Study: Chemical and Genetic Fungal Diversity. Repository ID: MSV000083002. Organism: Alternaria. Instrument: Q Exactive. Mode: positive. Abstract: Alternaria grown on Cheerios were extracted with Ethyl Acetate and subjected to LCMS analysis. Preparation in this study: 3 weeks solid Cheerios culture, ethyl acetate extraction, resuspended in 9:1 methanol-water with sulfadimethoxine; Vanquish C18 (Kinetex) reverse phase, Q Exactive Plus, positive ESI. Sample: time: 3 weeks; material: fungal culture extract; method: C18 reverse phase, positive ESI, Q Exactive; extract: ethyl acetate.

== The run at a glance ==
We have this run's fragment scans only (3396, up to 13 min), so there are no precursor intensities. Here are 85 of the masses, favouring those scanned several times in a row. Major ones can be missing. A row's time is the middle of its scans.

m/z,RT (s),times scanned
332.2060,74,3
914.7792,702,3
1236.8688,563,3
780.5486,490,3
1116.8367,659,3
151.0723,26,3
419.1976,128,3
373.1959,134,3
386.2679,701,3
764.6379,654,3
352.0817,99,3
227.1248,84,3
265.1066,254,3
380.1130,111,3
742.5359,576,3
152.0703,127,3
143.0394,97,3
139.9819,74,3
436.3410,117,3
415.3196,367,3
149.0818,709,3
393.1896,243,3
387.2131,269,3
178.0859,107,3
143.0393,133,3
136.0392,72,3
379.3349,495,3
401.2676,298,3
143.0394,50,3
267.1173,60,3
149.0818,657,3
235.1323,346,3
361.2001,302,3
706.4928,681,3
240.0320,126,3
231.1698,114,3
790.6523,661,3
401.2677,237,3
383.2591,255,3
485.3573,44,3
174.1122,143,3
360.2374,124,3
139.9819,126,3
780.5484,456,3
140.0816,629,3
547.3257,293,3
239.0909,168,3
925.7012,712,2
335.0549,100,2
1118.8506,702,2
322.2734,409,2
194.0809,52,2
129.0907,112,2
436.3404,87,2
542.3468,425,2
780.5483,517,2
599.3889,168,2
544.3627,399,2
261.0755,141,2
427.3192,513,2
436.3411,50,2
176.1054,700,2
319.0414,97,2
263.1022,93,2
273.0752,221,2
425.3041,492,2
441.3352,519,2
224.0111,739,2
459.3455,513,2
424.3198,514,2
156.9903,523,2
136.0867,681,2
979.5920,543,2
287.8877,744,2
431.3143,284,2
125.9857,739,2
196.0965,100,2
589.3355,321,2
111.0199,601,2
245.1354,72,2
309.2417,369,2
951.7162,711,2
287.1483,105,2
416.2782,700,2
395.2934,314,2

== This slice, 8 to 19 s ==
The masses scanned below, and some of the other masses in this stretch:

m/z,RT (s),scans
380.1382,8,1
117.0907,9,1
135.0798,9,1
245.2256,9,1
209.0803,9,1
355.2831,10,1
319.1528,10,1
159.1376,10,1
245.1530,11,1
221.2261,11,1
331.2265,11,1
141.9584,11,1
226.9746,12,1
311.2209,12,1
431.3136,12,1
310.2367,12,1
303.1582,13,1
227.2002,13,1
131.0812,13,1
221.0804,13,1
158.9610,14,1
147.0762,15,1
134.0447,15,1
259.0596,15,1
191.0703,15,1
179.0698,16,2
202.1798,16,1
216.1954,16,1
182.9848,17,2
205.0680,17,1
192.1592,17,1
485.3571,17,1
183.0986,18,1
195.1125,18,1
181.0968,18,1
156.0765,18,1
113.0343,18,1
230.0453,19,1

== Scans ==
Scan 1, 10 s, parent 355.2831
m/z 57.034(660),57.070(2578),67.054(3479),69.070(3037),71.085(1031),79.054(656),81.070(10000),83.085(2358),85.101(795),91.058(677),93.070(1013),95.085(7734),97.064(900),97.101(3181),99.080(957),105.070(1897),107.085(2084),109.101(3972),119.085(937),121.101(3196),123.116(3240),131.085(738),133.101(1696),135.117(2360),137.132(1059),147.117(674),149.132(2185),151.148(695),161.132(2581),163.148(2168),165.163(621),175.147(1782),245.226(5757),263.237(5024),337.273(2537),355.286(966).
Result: Ion C21H39O4+, likely [M+H]+ of C21H38O4; structure open.
Peak assignments: 57.034 = C3H5O+; 57.070 = C4H9+; 67.054 = C5H7+; 69.070 = C5H9+; 71.085 = C5H11+; 79.054 = C6H7+; 81.070 = C6H9+; 83.085 = C6H11+; 85.101 = C6H13+; 93.070 = C7H9+; 95.085 = C7H11+; 97.064 = C6H9O+; 97.101 = C7H13+; 99.080 = C6H11O+; 105.070 = C8H9+; 107.085 = C8H11+; 109.101 = C8H13+; 119.085 = C9H11+; 123.116 = C9H15+; 131.085 = C10H11+; 135.117 = C10H15+; 137.132 = C10H17+; 147.117 = C11H15+; 149.132 = C11H17+; 151.148 = C11H19+; 161.132 = C12H17+; 163.148 = C12H19+; 165.163 = C12H21+; 175.147 = C13H19+; 245.226 = C18H29+; 263.237 = C18H31O+; 337.273 = C21H37O3+; 355.286 = precursor

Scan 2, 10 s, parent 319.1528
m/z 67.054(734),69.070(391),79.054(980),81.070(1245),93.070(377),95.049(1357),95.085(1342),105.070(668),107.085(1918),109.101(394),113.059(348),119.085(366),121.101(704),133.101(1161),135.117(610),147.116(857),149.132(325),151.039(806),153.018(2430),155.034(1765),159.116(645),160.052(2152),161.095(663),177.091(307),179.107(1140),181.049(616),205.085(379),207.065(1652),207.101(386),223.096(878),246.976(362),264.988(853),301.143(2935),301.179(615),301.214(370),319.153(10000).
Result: Ion formula C18H23O5+; adduct and structure open.
Peak assignments: 67.054 = C5H7+; 69.070 = C5H9+; 79.054 = C6H7+; 81.070 = C6H9+; 93.070 = C7H9+; 95.049 = C6H7O+; 95.085 = C7H11+; 105.070 = C8H9+; 107.085 = C8H11+; 109.101 = C8H13+; 113.059 = C6H9O2+; 119.085 = C9H11+; 135.117 = C10H15+; 147.116 = C11H15+; 149.132 = C11H17+; 151.039 = C8H7O3+; 153.018 = C7H5O4+; 155.034 = C7H7O4+; 159.116 = C12H15+; 160.052 = C10H8O2+•; 161.095 = C11H13O+; 177.091 = C11H13O2+; 179.107 = C11H15O2+; 181.049 = C9H9O4+; 205.085 = C12H13O3+; 207.065 = C11H11O4+; 207.101 = C12H15O3+; 223.096 = C12H15O4+; 301.143 = C18H21O4+; 319.153 = precursor

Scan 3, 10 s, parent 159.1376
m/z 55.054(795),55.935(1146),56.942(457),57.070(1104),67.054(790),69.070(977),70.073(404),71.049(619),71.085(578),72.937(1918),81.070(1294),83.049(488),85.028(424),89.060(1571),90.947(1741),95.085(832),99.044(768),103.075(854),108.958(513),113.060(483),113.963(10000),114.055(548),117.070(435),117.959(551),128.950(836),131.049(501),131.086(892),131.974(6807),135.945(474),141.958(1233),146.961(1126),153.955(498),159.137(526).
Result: Ion C9H19O2+, likely [M+H]+ of C9H18O2; structure open. Much of the strong signal is not assigned to this ion.

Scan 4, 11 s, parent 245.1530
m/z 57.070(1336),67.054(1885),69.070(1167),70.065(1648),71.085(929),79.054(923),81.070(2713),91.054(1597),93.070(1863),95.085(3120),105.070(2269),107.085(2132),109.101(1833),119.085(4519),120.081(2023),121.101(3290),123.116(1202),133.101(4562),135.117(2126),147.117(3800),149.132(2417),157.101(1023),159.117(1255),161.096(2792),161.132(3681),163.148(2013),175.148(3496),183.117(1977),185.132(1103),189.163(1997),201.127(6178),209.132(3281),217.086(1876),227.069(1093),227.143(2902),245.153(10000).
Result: Precursor ion composition C16H21O2+; no structure assigned.
Peak assignments: 57.070 = C4H9+; 67.054 = C5H7+; 69.070 = C5H9+; 71.085 = C5H11+; 79.054 = C6H7+; 81.070 = C6H9+; 91.054 = C7H7+; 93.070 = C7H9+; 95.085 = C7H11+; 105.070 = C8H9+; 107.085 = C8H11+; 109.101 = C8H13+; 119.085 = C9H11+; 123.116 = C9H15+; 135.117 = C10H15+; 147.117 = C11H15+; 149.132 = C11H17+; 157.101 = C12H13+; 159.117 = C12H15+; 161.096 = C11H13O+; 161.132 = C12H17+; 163.148 = C12H19+; 175.148 = C13H19+; 183.117 = C14H15+; 185.132 = C14H17+; 189.163 = C14H21+; 201.127 = C14H17O+; 209.132 = C16H17+; 227.143 = C16H19O+; 245.153 = precursor

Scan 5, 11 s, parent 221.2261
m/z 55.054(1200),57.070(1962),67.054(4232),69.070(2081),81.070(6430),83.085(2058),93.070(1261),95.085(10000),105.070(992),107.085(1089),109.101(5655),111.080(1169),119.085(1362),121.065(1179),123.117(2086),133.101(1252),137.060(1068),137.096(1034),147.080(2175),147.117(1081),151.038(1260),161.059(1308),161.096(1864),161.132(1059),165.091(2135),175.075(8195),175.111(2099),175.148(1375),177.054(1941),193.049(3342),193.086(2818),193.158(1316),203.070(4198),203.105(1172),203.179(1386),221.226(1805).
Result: Ion formula C16H29+; adduct and structure open.

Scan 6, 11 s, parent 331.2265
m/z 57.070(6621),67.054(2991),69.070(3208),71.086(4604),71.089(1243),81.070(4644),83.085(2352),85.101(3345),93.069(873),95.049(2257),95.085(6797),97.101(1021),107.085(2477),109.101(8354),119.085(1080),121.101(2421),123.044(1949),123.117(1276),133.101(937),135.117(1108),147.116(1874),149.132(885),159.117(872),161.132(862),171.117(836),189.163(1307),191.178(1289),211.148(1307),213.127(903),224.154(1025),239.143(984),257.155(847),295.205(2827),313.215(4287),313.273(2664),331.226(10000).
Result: Ion formula C21H31O3+; adduct and structure open. Likely class: Prenol lipids.
Peak assignments: 57.070 = C4H9+; 67.054 = C5H7+; 69.070 = C5H9+; 71.086 = C5H11+; 81.070 = C6H9+; 83.085 = C6H11+; 85.101 = C6H13+; 93.069 = C7H9+; 95.049 = C6H7O+; 95.085 = C7H11+; 97.101 = C7H13+; 107.085 = C8H11+; 109.101 = C8H13+; 119.085 = C9H11+; 123.044 = C7H7O2+; 123.117 = C9H15+; 135.117 = C10H15+; 147.116 = C11H15+; 149.132 = C11H17+; 159.117 = C12H15+; 161.132 = C12H17+; 171.117 = C13H15+; 189.163 = C14H21+; 191.178 = C14H23+; 211.148 = C16H19+; 213.127 = C15H17O+; 224.154 = C17H20+•; 295.205 = C21H27O+; 313.215 = C21H29O2+; 331.226 = precursor

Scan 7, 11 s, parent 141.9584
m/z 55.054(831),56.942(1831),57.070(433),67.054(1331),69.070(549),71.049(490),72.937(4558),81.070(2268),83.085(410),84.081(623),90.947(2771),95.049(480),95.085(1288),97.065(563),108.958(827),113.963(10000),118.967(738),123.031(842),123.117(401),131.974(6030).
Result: Likely inorganic or metal-containing ion.

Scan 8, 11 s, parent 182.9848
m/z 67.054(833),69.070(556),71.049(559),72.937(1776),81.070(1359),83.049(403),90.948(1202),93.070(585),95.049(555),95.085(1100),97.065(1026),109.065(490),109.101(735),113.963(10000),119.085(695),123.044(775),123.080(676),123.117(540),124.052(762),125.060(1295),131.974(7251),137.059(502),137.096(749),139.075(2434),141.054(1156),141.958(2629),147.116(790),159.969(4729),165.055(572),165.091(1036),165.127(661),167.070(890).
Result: Probably not a sample metabolite as such: iron adduct ion, FeC5H7N2O2+. This scan alone may not settle the call.

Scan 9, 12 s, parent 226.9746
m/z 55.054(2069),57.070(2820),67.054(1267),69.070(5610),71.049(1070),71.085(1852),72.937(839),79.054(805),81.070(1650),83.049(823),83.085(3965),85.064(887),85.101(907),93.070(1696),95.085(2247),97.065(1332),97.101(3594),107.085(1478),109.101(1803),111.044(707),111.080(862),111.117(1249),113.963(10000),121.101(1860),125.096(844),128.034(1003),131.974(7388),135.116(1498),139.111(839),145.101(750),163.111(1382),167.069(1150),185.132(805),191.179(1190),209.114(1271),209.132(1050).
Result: Probably not a sample metabolite as such: iron adduct ion, FeC6H7N2O4+.

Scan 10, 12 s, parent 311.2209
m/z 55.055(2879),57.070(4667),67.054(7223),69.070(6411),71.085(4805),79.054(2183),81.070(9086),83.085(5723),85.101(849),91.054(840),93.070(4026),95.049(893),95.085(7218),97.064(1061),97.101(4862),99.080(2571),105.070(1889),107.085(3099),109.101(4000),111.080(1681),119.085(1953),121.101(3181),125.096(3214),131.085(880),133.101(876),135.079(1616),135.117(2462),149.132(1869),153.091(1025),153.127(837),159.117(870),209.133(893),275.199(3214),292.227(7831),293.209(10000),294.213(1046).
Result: Ion formula C18H31O4+; adduct and structure open.
Peak assignments: 55.055 = C4H7+; 57.070 = C4H9+; 67.054 = C5H7+; 69.070 = C5H9+; 71.085 = C5H11+; 79.054 = C6H7+; 81.070 = C6H9+; 83.085 = C6H11+; 85.101 = C6H13+; 91.054 = C7H7+; 93.070 = C7H9+; 95.049 = C6H7O+; 95.085 = C7H11+; 97.064 = C6H9O+; 97.101 = C7H13+; 99.080 = C6H11O+; 105.070 = C8H9+; 107.085 = C8H11+; 109.101 = C8H13+; 111.080 = C7H11O+; 119.085 = C9H11+; 125.096 = C8H13O+; 131.085 = C10H11+; 135.079 = C9H11O+; 135.117 = C10H15+; 149.132 = C11H17+; 153.091 = C9H13O2+; 153.127 = C10H17O+; 159.117 = C12H15+; 209.133 = C16H17+; 275.199 = C18H27O2+

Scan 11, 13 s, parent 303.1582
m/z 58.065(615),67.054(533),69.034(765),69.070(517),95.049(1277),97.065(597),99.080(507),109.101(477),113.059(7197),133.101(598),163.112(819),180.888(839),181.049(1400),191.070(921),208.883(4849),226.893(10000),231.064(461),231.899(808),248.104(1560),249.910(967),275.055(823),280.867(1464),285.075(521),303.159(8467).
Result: Ion formula C18H23O4+; adduct and structure open. This scan alone may not settle the call.

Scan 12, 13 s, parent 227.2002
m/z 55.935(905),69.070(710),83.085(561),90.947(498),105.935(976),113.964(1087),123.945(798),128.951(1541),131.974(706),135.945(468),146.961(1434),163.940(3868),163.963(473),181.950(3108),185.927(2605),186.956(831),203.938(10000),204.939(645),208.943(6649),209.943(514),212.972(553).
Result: Ion formula C14H27O2+; adduct and structure open. This scan alone may not settle the call. Much of the strong signal is not assigned to this ion.

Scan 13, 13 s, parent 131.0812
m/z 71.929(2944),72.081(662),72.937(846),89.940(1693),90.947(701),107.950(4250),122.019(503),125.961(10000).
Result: Tentative composition C5H11N2O2+. This scan alone may not settle the call. Much of the strong signal is not assigned to this ion.

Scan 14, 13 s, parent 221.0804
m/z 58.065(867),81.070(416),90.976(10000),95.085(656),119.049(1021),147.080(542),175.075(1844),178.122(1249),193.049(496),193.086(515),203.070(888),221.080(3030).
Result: Ion formula C12H13O4+; adduct and structure open. Much of the strong signal is not assigned to this ion.

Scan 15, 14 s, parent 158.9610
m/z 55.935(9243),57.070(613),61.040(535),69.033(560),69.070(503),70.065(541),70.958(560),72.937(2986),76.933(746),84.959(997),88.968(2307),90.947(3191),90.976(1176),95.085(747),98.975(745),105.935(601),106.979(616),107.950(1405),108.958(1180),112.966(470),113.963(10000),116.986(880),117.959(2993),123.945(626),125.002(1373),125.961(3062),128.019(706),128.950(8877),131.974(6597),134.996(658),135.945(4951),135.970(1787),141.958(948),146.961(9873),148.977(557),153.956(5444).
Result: Likely inorganic or metal-containing ion.

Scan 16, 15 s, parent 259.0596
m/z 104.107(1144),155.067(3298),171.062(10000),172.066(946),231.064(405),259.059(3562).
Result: Ion formula C14H11O5+; adduct and structure open. This scan alone may not settle the call. Much of the strong signal is not assigned to this ion.

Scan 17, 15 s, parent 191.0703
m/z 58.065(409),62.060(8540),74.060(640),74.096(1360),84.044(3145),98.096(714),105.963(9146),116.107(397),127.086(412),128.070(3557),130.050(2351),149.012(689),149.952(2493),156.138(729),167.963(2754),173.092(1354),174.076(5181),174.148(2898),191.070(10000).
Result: Tentative composition C11H11O3+. This scan alone may not settle the call. Much of the strong signal is not assigned to this ion.

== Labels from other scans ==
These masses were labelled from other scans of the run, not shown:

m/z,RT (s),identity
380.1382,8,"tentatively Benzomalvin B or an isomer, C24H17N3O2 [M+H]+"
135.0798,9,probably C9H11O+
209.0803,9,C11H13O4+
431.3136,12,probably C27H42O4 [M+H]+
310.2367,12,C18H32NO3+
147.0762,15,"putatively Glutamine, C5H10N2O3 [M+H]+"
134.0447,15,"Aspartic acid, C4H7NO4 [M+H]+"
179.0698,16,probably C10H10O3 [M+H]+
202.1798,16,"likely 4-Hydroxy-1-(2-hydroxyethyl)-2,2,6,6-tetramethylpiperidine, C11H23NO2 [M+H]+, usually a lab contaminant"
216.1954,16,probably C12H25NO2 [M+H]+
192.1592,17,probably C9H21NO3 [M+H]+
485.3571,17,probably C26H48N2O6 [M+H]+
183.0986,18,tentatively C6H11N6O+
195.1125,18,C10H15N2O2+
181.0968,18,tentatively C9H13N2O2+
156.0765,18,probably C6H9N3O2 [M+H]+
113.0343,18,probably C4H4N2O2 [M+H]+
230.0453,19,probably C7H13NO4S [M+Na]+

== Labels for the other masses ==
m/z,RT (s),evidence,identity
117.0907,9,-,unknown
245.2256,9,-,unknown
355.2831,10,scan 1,probably C21H38O4 [M+H]+
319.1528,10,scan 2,C18H23O5+
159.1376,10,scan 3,probably C9H18O2 [M+H]+ (the spectrum may be mixed)
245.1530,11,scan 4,C16H21O2+
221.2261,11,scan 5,probably C16H29+
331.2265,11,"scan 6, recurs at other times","C21H31O3+ (perhaps background, or a peak's tail)"
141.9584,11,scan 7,probably an inorganic or metal-containing ion
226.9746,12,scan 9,probably an iron adduct ion
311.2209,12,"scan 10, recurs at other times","C18H31O4+ (perhaps background, or a peak's tail)"
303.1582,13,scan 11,probably C18H23O4+
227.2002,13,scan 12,probably C14H27O2+ (the spectrum may be mixed)
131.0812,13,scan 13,tentatively C5H11N2O2+ (the spectrum may be mixed)
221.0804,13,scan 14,probably C12H13O4+ (the spectrum may be mixed)
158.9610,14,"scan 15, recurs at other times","probably an inorganic or metal-containing ion (perhaps background, or a peak's tail)"
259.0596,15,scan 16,probably C14H11O5+ (the spectrum may be mixed)
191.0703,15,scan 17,tentatively C11H11O3+ (the spectrum may be mixed)
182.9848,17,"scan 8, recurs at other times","probably an iron adduct ion (perhaps background, or a peak's tail)"
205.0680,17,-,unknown